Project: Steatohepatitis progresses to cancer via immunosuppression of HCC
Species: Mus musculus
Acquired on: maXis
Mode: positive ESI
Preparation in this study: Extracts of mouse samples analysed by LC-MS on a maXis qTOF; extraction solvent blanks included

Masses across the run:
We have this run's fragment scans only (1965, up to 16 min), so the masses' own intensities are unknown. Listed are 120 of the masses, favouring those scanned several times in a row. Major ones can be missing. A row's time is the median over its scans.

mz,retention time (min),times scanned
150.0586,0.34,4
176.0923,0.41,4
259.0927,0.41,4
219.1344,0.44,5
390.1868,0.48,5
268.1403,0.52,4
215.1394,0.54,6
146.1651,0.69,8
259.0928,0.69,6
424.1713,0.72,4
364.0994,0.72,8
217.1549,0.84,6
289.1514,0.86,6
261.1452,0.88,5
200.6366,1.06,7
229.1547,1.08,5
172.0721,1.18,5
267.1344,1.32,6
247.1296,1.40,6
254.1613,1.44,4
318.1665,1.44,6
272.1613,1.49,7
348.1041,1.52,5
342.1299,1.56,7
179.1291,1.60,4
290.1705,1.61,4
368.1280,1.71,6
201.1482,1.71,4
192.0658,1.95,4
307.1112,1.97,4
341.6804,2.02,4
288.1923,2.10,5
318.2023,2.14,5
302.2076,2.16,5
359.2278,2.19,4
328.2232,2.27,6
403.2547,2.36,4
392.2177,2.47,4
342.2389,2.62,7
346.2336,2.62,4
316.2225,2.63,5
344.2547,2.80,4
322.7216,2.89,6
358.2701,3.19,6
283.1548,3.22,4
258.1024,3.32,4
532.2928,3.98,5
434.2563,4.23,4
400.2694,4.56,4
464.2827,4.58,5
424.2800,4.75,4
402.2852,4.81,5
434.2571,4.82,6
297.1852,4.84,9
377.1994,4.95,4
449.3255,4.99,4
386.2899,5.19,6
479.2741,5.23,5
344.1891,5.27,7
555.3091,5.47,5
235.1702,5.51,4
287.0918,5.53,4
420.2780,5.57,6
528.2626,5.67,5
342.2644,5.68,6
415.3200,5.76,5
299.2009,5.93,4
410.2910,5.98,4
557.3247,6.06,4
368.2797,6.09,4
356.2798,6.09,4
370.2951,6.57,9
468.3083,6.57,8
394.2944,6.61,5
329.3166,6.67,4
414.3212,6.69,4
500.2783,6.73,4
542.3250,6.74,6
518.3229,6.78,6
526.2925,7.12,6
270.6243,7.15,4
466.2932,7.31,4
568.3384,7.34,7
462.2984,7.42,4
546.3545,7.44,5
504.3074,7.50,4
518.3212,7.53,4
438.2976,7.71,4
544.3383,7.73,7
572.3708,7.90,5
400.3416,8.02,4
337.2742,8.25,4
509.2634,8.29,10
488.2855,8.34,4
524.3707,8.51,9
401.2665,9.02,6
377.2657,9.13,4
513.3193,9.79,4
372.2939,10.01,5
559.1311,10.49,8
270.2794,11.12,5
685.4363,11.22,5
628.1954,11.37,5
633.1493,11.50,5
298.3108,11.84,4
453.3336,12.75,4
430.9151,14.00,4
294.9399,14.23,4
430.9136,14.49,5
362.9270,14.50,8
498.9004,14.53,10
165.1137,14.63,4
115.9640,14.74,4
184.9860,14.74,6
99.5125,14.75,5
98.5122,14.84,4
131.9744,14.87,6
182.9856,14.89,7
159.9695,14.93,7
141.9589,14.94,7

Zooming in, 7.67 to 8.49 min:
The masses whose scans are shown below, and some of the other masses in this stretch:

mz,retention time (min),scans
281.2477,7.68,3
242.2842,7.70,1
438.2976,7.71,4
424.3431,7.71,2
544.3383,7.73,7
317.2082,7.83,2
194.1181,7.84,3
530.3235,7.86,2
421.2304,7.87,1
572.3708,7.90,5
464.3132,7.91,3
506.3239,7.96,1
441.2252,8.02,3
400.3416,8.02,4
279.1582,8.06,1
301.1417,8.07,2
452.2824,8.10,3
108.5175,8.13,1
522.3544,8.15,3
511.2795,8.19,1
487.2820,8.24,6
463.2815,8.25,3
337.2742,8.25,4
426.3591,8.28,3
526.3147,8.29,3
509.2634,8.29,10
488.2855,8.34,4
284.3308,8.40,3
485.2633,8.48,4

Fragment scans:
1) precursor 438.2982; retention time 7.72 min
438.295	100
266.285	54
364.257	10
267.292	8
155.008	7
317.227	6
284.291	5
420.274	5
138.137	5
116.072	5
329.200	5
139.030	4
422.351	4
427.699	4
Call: Tentative composition C21H45NO6P+. Estimated probability 0.90.
Peak formulas, by exact mass: 116.072: C5H10NO2+; 266.285: C18H36N+; 364.257: C18H39NO4P+; 438.295: precursor

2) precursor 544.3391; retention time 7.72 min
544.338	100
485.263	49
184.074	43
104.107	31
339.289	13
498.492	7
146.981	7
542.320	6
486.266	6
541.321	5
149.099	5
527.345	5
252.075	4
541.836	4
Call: A weak lead: LPC 18:1, C26H52NO7P, [M+Na]+. Estimated probability 0.58.
Peak formulas, by exact mass: 104.107: C5H14NO+; 146.981: C2H5NaO4P+; 485.263: C23H43NaO7P+; 544.338: precursor

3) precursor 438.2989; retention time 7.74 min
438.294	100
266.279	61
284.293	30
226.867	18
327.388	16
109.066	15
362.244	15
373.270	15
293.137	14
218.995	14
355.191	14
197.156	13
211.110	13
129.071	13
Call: The ion is C21H45NO6P+. This scan alone may not settle the call.

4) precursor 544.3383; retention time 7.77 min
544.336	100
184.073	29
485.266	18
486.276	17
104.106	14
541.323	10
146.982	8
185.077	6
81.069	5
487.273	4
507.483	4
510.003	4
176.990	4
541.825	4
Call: Tentative composition C26H52NNaO7P+. Estimated probability 0.63. Likely class: Glycerophospholipids.
Peak formulas, by exact mass: 104.106: C5H14NO+; 146.982: C2H5NaO4P+; 485.266: C23H43NaO7P+; 544.336: precursor

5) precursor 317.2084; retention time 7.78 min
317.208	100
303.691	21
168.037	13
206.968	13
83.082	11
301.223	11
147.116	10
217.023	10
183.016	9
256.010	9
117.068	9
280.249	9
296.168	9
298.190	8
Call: Tentative composition C20H29O3+. This scan alone may not settle the call.

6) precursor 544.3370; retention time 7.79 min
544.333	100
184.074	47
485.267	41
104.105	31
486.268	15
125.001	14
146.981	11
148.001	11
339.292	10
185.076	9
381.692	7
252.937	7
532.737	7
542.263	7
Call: Tentative composition C26H52NNaO7P+.

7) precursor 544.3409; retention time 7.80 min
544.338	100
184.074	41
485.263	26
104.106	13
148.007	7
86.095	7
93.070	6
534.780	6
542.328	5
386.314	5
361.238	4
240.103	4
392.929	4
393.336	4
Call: A weak lead: LPC 20:4, C28H50NO7P, [M+H]+. Estimated probability 0.56.
Peak formulas, by exact mass: 86.095: C5H12N+; 93.070: C7H9+; 104.106: C5H14NO+; 240.103: C15H14NO2+; 361.238: C22H33O4+; 393.336: C25H45O3+; 485.263: C25H42O7P+; 544.338: precursor

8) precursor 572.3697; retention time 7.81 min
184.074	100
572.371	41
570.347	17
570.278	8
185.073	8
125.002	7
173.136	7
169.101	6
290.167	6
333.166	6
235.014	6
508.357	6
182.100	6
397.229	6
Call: Likely formula C30H54NO7P ([M+H]+, ion C30H55NO7P+). Estimated probability 0.80.
Peak formulas, by exact mass: 169.101: C13H13+; 235.014: C11H8O4P+; 508.357: C29H51NO4P+; 572.371: precursor

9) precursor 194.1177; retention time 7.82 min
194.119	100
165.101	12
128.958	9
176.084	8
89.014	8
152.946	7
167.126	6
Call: The ion is C11H16NO2+. This scan alone may not settle the call.

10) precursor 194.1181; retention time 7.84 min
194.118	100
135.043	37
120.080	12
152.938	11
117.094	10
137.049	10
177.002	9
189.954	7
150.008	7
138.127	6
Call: Likely formula C11H15NO2 ([M+H]+, ion C11H16NO2+). Estimated probability 0.80.
Possible structures for C11H15NO2 [M+H]+ (probability): 1,3-Benzodioxolylbutanamine, CCC(N)Cc1ccc2c(c1)OCO2: 0.13; something else: 0.87
Peak formulas, by exact mass: 120.080: C8H10N+; 135.043: C8H7O2+; 138.127: C9H16N+; 194.118: precursor

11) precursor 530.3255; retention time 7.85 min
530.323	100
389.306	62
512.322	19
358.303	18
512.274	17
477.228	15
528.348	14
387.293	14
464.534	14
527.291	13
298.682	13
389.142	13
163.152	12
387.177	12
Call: The ion is C27H49NO7P+. This scan alone may not settle the call.

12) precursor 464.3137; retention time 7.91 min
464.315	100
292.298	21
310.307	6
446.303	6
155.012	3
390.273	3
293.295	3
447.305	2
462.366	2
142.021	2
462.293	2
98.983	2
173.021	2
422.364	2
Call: A weak lead: LPE O-18:2, C23H46NO6P, [M+H]+. Estimated probability 0.58.
Peak formulas, by exact mass: 98.983: H4O4P+; 173.021: C3H10O6P+; 292.298: C20H38N+; 310.307: C20H40NO+; 390.273: C20H41NO4P+; 446.303: C23H45NO5P+; 464.315: precursor

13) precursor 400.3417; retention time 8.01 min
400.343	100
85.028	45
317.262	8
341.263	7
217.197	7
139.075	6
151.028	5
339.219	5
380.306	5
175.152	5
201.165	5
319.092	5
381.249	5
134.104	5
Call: Tentative composition C23H46NO4+. Estimated probability 0.58.
Peak formulas, by exact mass: 85.028: C4H5O2+; 139.075: C8H11O2+; 201.165: C15H21+; 217.197: C16H25+; 400.343: precursor

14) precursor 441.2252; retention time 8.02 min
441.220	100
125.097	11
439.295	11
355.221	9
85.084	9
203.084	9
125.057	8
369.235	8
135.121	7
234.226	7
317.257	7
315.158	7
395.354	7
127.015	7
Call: Tentative composition C24H34NaO6+. This scan alone may not settle the call.

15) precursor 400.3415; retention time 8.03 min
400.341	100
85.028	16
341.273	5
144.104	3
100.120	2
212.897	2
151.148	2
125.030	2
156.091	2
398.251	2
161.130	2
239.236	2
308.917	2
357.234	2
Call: The ion is C23H46NO4+.

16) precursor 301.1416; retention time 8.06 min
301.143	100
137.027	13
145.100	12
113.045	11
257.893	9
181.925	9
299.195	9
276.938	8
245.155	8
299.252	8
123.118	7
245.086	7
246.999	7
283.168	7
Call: Tentative composition C16H22NaO4+. This scan alone may not settle the call.

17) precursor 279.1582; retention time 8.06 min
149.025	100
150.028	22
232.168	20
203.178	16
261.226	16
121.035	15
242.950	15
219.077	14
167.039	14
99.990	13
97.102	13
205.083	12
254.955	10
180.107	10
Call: Likely formula C16H22O4 ([M+H]+, ion C16H23O4+). Some main peaks are unassigned, so the spectrum may be mixed.

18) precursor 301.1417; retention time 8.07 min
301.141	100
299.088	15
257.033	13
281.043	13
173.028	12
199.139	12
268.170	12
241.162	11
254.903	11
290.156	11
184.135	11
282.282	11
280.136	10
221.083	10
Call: Elutes with scan 17, and together they fit one molecule, C16H22O4, as [M+H]+ there and [M+Na]+ here. So this ion is probably C16H22NaO4+.

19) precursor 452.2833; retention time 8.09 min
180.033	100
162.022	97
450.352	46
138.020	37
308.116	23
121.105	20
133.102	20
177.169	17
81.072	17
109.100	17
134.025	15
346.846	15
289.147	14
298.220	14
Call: Tentative composition C25H42NO4S+. Estimated probability 0.58.
Possible structures for C25H41NO4S [M+H]+ (probability): CC(=O)NC(CS(=O)CC=C(C)CCC=C(C)CCC=C(C)CCC=C(C)C)C(=O)O: 0.20; something else: 0.80
Peak formulas, by exact mass: 109.100: C8H13+; 133.102: C10H13+; 134.025: C4H8NO2S+; 138.020: C6H4NO3+; 162.022: C5H8NO3S+; 180.033: C5H10NO4S+; 289.147: C14H25O4S+; 298.220: C17H32NOS+

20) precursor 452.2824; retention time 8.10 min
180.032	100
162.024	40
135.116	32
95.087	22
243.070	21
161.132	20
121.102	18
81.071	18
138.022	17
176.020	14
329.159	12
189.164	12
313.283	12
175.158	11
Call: Tentative composition C25H42NO4S+. Estimated probability 0.58.
Possible structures for C25H41NO4S [M+H]+ (probability): CC(=O)NC(CS(=O)CC=C(C)CCC=C(C)CCC=C(C)CCC=C(C)C)C(=O)O: 0.19; something else: 0.81
Peak formulas, by exact mass: 81.071: C6H9+; 95.087: C7H11+; 121.102: C9H13+; 135.116: C10H15+; 138.022: C3H8NO3S+; 161.132: C12H17+; 180.032: C5H10NO4S+; 189.164: C14H21+; 243.070: C11H15O4S+

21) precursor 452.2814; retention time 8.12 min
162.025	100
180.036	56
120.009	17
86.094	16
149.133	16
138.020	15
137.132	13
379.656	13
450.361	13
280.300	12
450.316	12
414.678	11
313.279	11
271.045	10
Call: Tentative composition C25H42NO4S+. This scan alone may not settle the call. Some main peaks are unassigned, so the spectrum may be mixed.

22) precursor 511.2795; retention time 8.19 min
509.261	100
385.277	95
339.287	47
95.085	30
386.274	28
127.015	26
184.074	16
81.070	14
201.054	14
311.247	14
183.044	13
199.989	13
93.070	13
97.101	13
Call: Tentative composition C25H45NaO7P+. Another ion of the same compound would help confirm this. Estimated probability 0.68.
Peak formulas, by exact mass: 81.070: C6H9+; 93.070: C7H9+; 97.101: C7H13+; 183.044: C12H7O2+

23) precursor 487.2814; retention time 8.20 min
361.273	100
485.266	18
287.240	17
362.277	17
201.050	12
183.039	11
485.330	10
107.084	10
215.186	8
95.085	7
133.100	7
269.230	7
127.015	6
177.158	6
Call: Likely formula C25H43O7P ([M+H]+, ion C25H44O7P+). This scan alone may not settle the call. Estimated probability 0.73.
Peak formulas, by exact mass: 95.085: C7H11+; 107.084: C8H11+; 127.015: C2H8O4P+; 133.100: C10H13+; 201.050: C5H14O6P+; 361.273: C23H37O3+

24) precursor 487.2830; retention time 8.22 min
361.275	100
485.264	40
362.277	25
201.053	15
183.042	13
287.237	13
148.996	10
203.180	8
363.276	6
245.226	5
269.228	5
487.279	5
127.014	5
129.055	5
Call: Likely formula C25H43O7P ([M+H]+, ion C25H44O7P+). Estimated probability 0.77. Likely class: Glycerophospholipids.
Peak formulas, by exact mass: 127.014: C2H8O4P+; 129.055: C6H9O3+; 203.180: C15H23+; 245.226: C18H29+; 269.228: C20H29+; 287.237: C20H31O+; 361.275: C23H37O3+; 487.279: precursor

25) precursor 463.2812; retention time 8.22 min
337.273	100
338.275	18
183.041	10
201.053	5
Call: Tentatively CCCCCC=CCC=CCCCCCCCC(=O)OCC(O)COP(=O)(O)OCC or a related isomer (C23H43O7P, [M+H]+). Estimated probability 0.52. Likely class: Glycerophospholipids.
Possible structures for C23H43O7P [M+H]+ (probability): CCCCCC=CCC=CCCCCCCCC(=O)OCC(O)COP(=O)(O)OCC: 0.41; CCCCCC=CCC=CCCCCCCCC(=O)OC(CO)COP(=O)(O)OCC (in silico): 0.05; something else: 0.54
Peak formulas, by exact mass: 183.041: C5H12O5P+; 337.273: C21H37O3+

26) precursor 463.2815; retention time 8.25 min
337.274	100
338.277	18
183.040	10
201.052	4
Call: Tentatively CCCCCC=CCC=CCCCCCCCC(=O)OCC(O)COP(=O)(O)OCC or a related isomer (C23H43O7P, [M+H]+). Estimated probability 0.52. Likely class: Glycerophospholipids.
Possible structures for C23H43O7P [M+H]+ (probability): CCCCCC=CCC=CCCCCCCCC(=O)OCC(O)COP(=O)(O)OCC: 0.41; CCCCCC=CCC=CCCCCCCCC(=O)OC(CO)COP(=O)(O)OCC (in silico): 0.05; something else: 0.54
Peak formulas, by exact mass: 183.040: C5H12O5P+; 201.052: C5H14O6P+; 337.274: C21H37O3+

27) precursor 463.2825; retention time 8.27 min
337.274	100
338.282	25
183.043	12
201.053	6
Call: Tentatively CCCCCC=CCC=CCCCCCCCC(=O)OCC(O)COP(=O)(O)OCC or a related isomer (C23H43O7P, [M+H]+). Estimated probability 0.52.
Possible structures for C23H43O7P [M+H]+ (probability): CCCCCC=CCC=CCCCCCCCC(=O)OCC(O)COP(=O)(O)OCC: 0.41; CCCCCC=CCC=CCCCCCCCC(=O)OC(CO)COP(=O)(O)OCC (in silico): 0.05; something else: 0.54
Peak formulas, by exact mass: 337.274: C21H37O3+

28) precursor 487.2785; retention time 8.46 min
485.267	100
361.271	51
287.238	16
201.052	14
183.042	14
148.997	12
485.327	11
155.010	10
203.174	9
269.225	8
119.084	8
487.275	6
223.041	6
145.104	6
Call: Tentative composition C25H44O7P+. This scan alone may not settle the call.

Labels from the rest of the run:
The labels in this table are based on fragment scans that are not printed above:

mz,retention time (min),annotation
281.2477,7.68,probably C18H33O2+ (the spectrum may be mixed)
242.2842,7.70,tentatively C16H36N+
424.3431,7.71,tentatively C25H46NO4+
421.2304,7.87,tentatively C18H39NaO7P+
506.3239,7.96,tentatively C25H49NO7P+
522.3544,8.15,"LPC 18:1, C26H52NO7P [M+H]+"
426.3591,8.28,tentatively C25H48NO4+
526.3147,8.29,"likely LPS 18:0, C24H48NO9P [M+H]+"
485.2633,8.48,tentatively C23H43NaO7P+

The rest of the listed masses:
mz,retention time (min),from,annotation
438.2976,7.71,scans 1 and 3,tentatively C21H45NO6P+
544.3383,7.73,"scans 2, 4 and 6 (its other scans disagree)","tentatively LPC 18:1, C26H52NO7P [M+Na]+"
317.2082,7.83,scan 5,tentatively C20H29O3+
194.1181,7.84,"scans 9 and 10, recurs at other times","probably C11H15NO2 [M+H]+ (perhaps background, or a peak's tail)"
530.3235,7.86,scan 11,probably C27H49NO7P+
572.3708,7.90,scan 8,probably C30H54NO7P [M+H]+
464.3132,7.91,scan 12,"tentatively LPE O-18:2, C23H46NO6P [M+H]+"
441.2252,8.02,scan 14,tentatively C24H34NaO6+
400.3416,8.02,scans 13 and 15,tentatively C23H46NO4+
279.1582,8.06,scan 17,probably C16H22O4 [M+H]+ (the spectrum may be mixed)
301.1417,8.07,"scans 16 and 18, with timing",probably [M+Na]+ of the molecule that gives 279.1582 (C16H22O4)
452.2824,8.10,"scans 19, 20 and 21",tentatively C25H42NO4S+
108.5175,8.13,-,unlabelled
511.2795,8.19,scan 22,tentatively C25H45NaO7P+
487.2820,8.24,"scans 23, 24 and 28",probably C25H43O7P [M+H]+
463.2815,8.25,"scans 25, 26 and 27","tentatively CCCCCC=CCC=CCCCCCCCC(=O)OCC(O)COP(=O)(O)OCC or an isomer, C23H43O7P [M+H]+"
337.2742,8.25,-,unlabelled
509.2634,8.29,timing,probably [M+Na]+ of the molecule that gives 487.2820 (C25H43O7P)
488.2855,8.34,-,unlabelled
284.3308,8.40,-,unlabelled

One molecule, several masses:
- At 8.06 min, 2 masses probably come from one molecule, C16H22O4: 279.1582 [M+H]+ and 301.1417 [M+Na]+.
- At 8.24 min, 2 masses probably come from one molecule, C25H43O7P: 487.2820 [M+H]+ and 509.2634 [M+Na]+.